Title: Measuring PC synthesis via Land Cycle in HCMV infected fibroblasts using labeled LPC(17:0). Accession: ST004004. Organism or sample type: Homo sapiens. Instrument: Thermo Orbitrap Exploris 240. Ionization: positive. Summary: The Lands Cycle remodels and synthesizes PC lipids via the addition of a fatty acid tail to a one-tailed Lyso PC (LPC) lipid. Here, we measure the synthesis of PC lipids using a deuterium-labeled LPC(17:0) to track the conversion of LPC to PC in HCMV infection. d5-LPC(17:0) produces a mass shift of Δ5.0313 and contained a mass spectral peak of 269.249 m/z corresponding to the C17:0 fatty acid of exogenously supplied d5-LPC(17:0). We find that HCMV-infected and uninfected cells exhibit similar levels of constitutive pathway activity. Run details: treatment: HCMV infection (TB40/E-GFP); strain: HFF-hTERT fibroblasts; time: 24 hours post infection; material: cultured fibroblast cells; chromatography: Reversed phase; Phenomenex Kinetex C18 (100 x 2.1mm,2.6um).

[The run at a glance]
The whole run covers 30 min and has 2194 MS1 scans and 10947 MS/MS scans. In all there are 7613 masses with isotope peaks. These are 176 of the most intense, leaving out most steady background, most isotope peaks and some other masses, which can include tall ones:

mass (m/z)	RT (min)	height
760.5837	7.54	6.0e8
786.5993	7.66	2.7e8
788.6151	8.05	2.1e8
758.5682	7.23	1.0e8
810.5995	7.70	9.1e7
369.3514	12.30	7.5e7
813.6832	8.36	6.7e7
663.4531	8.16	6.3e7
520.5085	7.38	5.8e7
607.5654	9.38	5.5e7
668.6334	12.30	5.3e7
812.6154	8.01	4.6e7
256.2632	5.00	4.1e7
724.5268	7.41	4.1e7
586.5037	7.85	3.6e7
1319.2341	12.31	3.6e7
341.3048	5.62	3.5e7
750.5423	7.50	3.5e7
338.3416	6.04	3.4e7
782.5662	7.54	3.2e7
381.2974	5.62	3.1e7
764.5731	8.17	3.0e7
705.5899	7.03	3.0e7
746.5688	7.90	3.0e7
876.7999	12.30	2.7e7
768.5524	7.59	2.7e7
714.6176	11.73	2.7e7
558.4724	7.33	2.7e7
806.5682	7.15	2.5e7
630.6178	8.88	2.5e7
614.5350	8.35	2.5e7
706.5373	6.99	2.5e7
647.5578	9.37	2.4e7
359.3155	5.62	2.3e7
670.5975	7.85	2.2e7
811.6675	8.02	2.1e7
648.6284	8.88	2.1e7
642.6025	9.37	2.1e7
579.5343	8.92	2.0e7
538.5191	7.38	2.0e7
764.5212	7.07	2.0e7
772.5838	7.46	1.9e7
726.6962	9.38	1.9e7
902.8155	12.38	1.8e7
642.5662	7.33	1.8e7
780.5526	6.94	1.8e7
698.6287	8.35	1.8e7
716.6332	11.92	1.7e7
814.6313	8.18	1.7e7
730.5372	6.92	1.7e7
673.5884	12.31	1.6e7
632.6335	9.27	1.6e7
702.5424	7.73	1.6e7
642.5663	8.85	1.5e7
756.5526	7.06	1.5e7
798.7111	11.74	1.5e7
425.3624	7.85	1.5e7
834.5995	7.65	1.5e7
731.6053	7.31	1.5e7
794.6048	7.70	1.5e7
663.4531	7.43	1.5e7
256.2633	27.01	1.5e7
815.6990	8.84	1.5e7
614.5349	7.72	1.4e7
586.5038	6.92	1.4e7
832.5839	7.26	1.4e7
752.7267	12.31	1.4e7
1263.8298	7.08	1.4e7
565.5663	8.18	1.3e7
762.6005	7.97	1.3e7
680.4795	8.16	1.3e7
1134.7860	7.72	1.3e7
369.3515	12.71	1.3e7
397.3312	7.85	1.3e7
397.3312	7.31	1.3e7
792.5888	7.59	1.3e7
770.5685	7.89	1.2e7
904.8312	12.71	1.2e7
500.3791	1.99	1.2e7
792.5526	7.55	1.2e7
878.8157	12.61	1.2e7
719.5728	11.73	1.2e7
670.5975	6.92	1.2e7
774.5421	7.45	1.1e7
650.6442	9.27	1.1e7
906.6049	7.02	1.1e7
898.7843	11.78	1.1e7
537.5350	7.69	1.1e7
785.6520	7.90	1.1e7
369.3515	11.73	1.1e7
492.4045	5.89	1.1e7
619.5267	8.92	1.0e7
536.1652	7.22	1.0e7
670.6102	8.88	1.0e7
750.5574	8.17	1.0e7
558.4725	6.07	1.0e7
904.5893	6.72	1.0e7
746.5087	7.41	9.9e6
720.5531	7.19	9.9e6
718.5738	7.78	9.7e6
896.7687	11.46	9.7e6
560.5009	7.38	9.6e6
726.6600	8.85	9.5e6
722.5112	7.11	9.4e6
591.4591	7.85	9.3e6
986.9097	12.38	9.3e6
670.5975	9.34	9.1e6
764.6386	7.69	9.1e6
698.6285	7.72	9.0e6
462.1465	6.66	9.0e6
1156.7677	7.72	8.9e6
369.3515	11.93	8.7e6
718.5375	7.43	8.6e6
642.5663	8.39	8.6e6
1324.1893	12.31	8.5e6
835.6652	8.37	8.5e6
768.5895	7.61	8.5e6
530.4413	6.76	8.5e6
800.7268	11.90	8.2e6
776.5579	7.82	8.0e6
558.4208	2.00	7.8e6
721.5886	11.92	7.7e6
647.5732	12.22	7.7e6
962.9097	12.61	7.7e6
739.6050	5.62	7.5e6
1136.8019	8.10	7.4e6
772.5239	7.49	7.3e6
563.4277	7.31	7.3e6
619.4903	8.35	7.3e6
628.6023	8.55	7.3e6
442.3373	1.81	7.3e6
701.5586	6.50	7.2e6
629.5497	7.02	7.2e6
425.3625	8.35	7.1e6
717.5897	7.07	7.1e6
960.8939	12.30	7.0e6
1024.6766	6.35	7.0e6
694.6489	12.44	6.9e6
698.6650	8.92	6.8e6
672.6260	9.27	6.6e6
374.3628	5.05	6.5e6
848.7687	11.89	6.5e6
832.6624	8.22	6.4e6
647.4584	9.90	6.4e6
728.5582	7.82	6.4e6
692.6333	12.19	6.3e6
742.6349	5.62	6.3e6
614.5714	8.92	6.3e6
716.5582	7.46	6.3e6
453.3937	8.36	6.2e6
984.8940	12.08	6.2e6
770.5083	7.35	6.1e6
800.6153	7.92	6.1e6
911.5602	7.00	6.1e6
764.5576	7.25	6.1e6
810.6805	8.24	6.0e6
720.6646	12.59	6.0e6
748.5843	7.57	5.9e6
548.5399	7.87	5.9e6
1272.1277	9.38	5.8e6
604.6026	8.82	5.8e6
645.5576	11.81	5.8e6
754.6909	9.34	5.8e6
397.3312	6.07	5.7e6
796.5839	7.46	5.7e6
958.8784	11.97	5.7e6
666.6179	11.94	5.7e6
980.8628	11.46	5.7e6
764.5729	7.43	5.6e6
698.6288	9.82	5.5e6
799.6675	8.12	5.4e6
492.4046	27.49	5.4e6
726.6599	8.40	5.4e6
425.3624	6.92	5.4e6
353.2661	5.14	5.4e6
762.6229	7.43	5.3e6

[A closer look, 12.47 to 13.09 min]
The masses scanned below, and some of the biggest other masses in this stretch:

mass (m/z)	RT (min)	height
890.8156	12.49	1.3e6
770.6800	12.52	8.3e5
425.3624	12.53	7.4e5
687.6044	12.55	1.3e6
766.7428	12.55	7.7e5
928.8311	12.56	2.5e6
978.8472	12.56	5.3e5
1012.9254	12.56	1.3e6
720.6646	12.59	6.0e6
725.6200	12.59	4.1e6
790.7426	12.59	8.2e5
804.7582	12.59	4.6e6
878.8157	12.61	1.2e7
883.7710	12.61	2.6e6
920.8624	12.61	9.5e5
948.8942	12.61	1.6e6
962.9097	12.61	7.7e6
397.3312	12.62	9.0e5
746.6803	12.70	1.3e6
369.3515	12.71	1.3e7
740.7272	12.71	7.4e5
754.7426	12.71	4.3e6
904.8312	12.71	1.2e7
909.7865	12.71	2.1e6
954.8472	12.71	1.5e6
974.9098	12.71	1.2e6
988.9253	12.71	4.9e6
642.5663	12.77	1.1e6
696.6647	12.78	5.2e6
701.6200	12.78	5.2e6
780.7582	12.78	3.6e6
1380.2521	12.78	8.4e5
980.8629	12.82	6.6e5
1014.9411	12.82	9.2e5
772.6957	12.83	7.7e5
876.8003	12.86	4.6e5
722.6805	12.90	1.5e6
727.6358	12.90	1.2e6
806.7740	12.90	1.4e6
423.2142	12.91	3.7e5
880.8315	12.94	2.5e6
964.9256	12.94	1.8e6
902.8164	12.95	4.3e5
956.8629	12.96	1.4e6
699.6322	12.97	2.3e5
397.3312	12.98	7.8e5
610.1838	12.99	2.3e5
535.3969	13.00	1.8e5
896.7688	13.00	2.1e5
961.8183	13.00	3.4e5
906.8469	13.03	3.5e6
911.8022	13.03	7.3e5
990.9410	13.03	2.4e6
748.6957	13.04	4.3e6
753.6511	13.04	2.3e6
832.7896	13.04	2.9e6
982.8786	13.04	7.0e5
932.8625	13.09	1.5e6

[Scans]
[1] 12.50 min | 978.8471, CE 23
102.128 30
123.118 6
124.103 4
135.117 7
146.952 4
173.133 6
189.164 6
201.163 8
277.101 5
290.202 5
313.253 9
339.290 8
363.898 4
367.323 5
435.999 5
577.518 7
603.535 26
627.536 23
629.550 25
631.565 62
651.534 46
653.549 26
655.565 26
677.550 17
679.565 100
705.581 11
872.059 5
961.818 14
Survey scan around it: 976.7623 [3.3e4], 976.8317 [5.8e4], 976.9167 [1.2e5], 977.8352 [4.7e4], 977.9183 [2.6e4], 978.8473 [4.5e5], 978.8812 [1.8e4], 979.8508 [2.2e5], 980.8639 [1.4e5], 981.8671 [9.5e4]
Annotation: Fragments: 679.565 C45H75O4+, 631.565 C41H75O4+. The ion is C63H112NO6+. Likely class: Glycerolipids.

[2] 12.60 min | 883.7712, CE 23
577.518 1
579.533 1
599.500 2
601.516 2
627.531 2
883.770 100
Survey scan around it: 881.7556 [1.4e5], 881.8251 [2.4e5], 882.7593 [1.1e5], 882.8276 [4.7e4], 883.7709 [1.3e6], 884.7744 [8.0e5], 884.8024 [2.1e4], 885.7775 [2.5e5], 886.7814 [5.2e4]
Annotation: Peaks explained: 627.531 C39H72NaO4+, 599.500 C37H68NaO4+. Ion C55H104NaO6+, likely [M+Na]+ of C55H104O6; structure open. Likely class: Glycerolipids.

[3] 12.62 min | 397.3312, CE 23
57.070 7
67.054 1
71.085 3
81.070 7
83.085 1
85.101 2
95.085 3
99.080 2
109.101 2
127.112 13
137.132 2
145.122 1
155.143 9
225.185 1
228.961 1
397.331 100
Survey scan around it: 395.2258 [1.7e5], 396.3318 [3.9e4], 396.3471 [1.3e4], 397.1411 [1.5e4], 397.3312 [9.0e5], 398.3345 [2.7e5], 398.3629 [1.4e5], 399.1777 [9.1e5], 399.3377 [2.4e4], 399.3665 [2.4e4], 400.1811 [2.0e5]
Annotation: Fragment formulas: 155.143 C10H19O+, 127.112 C8H15O+, 81.070 C6H9+. The ion is C24H45O4+. Likely class: Fatty Acyls. May be an in-source fragment.

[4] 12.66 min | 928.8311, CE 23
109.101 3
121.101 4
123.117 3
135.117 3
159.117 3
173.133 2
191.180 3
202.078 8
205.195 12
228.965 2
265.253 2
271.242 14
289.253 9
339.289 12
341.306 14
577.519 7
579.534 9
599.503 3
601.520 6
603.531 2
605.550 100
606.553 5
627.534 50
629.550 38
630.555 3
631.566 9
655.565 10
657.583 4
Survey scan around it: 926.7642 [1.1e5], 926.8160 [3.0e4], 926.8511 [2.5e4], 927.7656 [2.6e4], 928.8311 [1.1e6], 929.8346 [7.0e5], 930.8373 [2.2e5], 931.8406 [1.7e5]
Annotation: Fragments: 627.534 C41H71O4+, 605.550 C39H73O4+. Lipid: TG 56:4 (C59H106O6, [M+NH4]+). Only the total of carbons and double bonds is known.

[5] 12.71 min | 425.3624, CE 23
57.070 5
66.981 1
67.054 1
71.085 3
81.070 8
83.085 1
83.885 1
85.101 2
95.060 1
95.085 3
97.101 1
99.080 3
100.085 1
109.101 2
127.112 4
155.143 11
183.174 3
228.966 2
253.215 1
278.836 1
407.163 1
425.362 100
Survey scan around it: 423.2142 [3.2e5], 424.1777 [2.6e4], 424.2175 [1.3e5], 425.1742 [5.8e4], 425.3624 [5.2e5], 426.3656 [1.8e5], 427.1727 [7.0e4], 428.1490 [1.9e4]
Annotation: Fragments: 155.143 C10H19O+, 81.070 C6H9+, 57.070 C4H9+. The ion is C26H49O4+. May be an in-source fragment.

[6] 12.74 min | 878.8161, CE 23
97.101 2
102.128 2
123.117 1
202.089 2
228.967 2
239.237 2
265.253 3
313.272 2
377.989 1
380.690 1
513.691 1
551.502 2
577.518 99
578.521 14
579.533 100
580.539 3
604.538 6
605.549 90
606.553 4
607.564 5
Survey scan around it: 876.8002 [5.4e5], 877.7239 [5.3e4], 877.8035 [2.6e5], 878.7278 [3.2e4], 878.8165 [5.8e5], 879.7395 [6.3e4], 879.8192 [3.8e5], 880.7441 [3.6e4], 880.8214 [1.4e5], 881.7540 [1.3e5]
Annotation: Comes out with scan 2, and together they fit one molecule, C55H104O6, as [M+Na]+ there and [M+NH4]+ here. Fragment formulas: 579.533 C37H71O4+, 577.518 C37H69O4+. [M+NH4]+ of TG 52:1, C55H104O6 (rule-based lipid annotation).

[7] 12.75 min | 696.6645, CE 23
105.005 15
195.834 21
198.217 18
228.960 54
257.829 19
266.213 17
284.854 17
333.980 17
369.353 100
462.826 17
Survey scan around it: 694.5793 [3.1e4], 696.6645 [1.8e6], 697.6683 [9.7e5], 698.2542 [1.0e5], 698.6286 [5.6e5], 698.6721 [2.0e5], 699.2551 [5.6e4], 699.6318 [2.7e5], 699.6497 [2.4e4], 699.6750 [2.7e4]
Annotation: [M+NH4]+ of CE 20:1, C47H82O2 (rule-based lipid annotation).

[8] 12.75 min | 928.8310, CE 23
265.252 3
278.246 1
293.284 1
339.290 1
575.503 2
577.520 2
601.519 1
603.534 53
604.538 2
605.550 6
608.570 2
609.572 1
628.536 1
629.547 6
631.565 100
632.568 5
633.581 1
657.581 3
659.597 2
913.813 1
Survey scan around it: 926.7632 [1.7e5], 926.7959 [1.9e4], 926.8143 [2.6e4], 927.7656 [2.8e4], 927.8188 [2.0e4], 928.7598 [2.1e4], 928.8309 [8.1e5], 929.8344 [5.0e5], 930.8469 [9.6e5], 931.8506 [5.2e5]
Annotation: Assigned product ions: 631.565 C41H75O4+, 605.550 C39H73O4+, 603.534 C39H71O4+. Level 3: TG 56:4 | C59H106O6 | [M+NH4]+. Only the total of carbons and double bonds is known.

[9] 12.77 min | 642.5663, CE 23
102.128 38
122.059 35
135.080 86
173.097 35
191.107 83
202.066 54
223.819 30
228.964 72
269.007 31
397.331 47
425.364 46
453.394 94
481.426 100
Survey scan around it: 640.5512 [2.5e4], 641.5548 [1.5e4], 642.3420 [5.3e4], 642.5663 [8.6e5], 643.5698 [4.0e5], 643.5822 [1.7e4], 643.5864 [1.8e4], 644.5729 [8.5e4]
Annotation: Assigned product ions: 481.426 C30H57O4+, 453.394 C28H53O4+, 135.080 C9H11O+. The ion is C38H76NO6+. Likely class: Glycerolipids.

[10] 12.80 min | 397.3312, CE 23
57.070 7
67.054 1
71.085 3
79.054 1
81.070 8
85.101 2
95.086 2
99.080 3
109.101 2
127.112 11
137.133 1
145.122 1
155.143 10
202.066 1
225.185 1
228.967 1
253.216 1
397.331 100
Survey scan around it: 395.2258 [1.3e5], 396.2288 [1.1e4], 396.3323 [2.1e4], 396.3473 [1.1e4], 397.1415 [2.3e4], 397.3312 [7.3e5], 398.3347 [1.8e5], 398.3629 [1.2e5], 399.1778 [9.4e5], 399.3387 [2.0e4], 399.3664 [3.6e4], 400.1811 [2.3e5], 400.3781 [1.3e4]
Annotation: Assigned ions: 155.143 C10H19O+, 127.112 C8H15O+, 81.070 C6H9+. The ion is C24H45O4+. Likely class: Fatty Acyls. May be an in-source fragment.

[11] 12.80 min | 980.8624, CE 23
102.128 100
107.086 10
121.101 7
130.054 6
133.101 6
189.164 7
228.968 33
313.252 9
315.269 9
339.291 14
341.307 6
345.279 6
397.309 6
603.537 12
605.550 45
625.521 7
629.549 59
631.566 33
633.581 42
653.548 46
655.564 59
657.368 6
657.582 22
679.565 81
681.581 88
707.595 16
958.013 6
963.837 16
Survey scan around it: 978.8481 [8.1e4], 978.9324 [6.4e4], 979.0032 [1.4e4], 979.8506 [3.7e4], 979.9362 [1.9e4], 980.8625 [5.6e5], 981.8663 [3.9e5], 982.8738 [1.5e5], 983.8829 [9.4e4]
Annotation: Fragments: 681.581 C45H77O4+, 679.565 C45H75O4+, 655.564 C43H75O4+, 633.581 C41H77O4+, 629.549 C41H73O4+, 605.550 C39H73O4+. The ion is C63H114NO6+. Likely class: Glycerolipids.

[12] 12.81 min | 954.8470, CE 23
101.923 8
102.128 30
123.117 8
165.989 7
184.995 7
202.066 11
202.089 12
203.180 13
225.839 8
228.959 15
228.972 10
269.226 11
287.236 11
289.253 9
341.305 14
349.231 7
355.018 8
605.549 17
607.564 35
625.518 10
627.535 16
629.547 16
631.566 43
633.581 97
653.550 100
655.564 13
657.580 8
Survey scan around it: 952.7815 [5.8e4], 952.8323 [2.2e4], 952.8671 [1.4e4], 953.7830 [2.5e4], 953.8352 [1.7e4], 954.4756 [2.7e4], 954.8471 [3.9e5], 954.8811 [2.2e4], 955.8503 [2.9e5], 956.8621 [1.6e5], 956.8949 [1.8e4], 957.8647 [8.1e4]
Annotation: Assigned product ions: 653.550 C43H73O4+, 633.581 C41H77O4+, 631.566 C41H75O4+, 607.564 C39H75O4+. The ion is C61H112NO6+. Likely class: Glycerolipids.

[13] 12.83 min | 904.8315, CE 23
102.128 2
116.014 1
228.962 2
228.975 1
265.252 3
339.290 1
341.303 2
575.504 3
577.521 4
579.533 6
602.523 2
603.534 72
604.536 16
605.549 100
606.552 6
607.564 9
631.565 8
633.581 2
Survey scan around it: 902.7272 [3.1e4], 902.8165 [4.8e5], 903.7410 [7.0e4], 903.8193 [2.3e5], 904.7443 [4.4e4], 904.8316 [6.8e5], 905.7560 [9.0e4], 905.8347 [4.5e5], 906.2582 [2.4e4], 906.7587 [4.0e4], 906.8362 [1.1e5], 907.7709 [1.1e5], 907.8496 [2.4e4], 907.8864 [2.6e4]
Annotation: Fragments: 631.565 C41H75O4+, 607.564 C39H75O4+, 605.549 C39H73O4+, 603.534 C39H71O4+, 579.533 C37H71O4+. Level 3: TG 54:2 | C57H106O6 | [M+NH4]+. Sum composition; the individual chains are not resolved.

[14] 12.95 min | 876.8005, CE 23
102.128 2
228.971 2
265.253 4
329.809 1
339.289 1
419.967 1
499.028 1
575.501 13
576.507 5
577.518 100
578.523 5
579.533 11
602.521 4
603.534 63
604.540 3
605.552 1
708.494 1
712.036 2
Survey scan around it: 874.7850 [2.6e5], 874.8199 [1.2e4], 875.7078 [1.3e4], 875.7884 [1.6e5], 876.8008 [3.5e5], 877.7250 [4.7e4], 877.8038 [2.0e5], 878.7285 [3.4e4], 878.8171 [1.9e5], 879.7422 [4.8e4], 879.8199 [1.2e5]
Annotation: Fragment formulas: 603.534 C39H71O4+, 579.533 C37H71O4+, 577.518 C37H69O4+, 575.501 C37H67O4+. Lipid: TG 52:2 (C55H102O6, [M+NH4]+).

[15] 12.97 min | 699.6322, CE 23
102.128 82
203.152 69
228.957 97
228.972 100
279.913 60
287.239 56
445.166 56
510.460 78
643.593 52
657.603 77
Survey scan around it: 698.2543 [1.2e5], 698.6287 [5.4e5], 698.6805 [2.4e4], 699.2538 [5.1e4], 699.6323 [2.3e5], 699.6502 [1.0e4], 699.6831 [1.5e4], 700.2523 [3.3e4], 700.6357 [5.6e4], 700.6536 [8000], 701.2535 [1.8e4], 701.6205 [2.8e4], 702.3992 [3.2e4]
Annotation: The ion is C42H84NO6+. What was isolated is the M+1 isotope of that ion.

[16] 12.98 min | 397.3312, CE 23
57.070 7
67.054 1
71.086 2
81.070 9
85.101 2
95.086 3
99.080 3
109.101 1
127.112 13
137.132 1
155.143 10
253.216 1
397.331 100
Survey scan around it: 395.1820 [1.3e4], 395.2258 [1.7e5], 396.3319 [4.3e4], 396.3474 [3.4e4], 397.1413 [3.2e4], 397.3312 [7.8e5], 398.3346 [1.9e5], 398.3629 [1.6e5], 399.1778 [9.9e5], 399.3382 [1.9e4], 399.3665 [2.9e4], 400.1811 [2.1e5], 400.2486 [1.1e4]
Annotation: Assigned ions: 155.143 C10H19O+, 127.112 C8H15O+, 81.070 C6H9+. The ion is C24H45O4+. Likely class: Fatty Acyls. May be an in-source fragment.

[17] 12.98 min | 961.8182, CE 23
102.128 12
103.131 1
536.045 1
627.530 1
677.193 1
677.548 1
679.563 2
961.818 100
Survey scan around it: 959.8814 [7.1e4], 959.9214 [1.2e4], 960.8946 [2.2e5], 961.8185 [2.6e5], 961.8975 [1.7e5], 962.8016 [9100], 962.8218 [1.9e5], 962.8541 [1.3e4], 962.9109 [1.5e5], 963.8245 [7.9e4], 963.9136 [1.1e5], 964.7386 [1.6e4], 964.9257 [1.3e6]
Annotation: The ion is C61H110NaO6+.

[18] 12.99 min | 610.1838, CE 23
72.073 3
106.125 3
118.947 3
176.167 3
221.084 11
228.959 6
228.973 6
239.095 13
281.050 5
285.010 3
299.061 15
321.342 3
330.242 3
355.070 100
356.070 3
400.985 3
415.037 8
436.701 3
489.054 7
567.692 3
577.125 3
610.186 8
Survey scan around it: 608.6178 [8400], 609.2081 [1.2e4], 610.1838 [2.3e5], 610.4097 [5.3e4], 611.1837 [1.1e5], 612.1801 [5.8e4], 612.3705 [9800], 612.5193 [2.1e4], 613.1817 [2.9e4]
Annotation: Reads as siloxane background ion.

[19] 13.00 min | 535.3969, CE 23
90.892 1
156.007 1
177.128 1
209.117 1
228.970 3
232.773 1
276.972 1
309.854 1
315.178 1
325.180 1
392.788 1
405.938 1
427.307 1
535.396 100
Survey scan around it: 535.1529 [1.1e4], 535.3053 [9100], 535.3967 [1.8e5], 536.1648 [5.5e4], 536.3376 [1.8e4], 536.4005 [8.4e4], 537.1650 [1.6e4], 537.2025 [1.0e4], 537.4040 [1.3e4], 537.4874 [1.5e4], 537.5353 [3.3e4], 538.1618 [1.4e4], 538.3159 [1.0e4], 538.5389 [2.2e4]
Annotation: Tentative composition C30H56NaO6+. Another ion of the same compound would help confirm this.

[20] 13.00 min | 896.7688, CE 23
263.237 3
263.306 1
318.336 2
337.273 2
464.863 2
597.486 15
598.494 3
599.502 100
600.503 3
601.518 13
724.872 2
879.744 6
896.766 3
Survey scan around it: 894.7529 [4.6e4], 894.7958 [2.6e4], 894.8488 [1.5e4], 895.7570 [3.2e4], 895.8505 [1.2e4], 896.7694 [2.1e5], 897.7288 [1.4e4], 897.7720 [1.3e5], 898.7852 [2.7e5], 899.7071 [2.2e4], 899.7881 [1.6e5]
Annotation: Peaks explained: 879.744 C57H99O6+, 601.518 C39H69O4+, 599.502 C39H67O4+, 597.486 C39H65O4+. triacylglycerol; TG 54:6; C57H98O6; [M+NH4]+. Only the total of carbons and double bonds is known.

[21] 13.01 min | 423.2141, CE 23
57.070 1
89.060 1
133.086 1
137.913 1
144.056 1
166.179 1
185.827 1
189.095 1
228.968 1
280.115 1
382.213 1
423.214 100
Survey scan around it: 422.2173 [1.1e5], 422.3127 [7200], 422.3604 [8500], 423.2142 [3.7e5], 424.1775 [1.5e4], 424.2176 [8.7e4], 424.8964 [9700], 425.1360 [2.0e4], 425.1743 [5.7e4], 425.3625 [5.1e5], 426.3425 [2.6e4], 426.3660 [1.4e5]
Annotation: Tentative composition C24H32NaO5+. Another ion of the same compound would help confirm this.

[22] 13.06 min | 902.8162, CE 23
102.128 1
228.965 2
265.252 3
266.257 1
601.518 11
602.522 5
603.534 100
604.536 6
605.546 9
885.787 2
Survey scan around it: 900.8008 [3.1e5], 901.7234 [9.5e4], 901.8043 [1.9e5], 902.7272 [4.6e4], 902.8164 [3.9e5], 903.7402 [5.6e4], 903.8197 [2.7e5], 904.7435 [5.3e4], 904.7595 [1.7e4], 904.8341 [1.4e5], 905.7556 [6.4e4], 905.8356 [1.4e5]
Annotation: Assigned product ions: 603.534 C39H71O4+, 601.518 C39H69O4+. Level 3: TG 54:3 | C57H104O6 | [M+NH4]+.

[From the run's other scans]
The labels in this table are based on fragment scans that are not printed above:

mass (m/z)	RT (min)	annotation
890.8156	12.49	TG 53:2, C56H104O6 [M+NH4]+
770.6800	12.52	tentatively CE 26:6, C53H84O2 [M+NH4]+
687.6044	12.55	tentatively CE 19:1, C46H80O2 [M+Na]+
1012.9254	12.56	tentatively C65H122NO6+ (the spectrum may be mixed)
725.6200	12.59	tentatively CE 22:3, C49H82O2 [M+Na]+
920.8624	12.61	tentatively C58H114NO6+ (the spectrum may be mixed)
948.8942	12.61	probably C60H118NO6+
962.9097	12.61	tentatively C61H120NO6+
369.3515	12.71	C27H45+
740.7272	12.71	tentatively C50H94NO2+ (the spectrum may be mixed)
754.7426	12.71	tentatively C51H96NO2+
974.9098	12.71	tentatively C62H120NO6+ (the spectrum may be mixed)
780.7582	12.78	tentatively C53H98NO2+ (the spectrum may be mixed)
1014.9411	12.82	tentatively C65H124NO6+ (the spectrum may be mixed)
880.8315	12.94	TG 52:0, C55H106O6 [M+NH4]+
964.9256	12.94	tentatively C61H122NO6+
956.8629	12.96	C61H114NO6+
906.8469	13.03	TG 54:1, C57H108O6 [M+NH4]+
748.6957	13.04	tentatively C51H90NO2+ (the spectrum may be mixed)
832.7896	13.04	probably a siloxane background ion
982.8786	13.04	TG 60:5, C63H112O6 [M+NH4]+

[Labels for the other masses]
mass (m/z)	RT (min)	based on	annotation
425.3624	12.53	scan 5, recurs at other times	C26H49O4+ (perhaps background, or a peak's tail)
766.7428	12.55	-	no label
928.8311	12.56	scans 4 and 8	TG 56:4, C59H106O6 [M+NH4]+
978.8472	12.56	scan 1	C63H112NO6+
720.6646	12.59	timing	probably [M+NH4]+ of the molecule that gives 725.6200 (tentatively CE 22:3)
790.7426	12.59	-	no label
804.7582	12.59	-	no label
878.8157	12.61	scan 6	TG 52:1, C55H104O6 [M+NH4]+
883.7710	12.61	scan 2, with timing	probably [M+Na]+ of the molecule that gives 878.8157 (TG 52:1)
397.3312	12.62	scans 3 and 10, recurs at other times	C24H45O4+ (perhaps background, or a peak's tail)
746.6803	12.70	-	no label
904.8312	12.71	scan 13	TG 54:2, C57H106O6 [M+NH4]+
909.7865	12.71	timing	probably [M+Na]+ of the molecule that gives 904.8312 (TG 54:2)
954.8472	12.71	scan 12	C61H112NO6+
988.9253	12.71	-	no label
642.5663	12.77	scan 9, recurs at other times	C38H76NO6+ (perhaps background, or a peak's tail)
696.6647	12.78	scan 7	CE 20:1, C47H82O2 [M+NH4]+
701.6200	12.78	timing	probably [M+Na]+ of the molecule that gives 696.6647 (CE 20:1)
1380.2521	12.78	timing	probably [2M+Na]+ of the molecule that gives 696.6647 (CE 20:1)
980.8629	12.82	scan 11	C63H114NO6+
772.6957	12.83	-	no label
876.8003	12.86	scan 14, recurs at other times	TG 52:2, C55H102O6 [M+NH4]+ (perhaps background, or a peak's tail)
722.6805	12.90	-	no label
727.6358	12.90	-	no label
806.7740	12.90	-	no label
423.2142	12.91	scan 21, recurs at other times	tentatively C24H32NaO5+ (perhaps background, or a peak's tail)
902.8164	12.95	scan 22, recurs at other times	TG 54:3, C57H104O6 [M+NH4]+ (perhaps background, or a peak's tail)
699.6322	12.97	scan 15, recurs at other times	perhaps an isotope peak of C42H84NO6+ (perhaps background, or a peak's tail)
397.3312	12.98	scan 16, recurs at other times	C24H45O4+ (perhaps background, or a peak's tail)
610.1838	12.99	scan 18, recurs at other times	probably a siloxane background ion (perhaps background, or a peak's tail)
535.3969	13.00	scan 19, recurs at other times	tentatively C30H56NaO6+ (perhaps background, or a peak's tail)
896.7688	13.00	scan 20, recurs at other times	TG 54:6, C57H98O6 [M+NH4]+ (perhaps background, or a peak's tail)
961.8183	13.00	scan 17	probably C61H110NaO6+
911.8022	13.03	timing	probably [M+Na]+ of the molecule that gives 906.8469 (TG 54:1)
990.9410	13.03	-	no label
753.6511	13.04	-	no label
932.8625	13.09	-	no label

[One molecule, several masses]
- At 12.59 min, 2 masses probably come from one molecule, tentatively CE 22:3 (C49H82O2): 725.6200 [M+Na]+ and 720.6646 [M+NH4]+.
- At 12.61 min, 2 masses probably come from one molecule, TG 52:1 (C55H104O6): 878.8157 [M+NH4]+ and 883.7710 [M+Na]+.
- At 12.71 min, 2 masses probably come from one molecule, TG 54:2 (C57H106O6): 904.8312 [M+NH4]+ and 909.7865 [M+Na]+.
- At 12.78 min, 3 masses probably come from one molecule, CE 20:1 (C47H82O2): 696.6647 [M+NH4]+, 701.6200 [M+Na]+ and 1380.2521 [2M+Na]+.
- At 13.03 min, 2 masses probably come from one molecule, TG 54:1 (C57H108O6): 906.8469 [M+NH4]+ and 911.8022 [M+Na]+.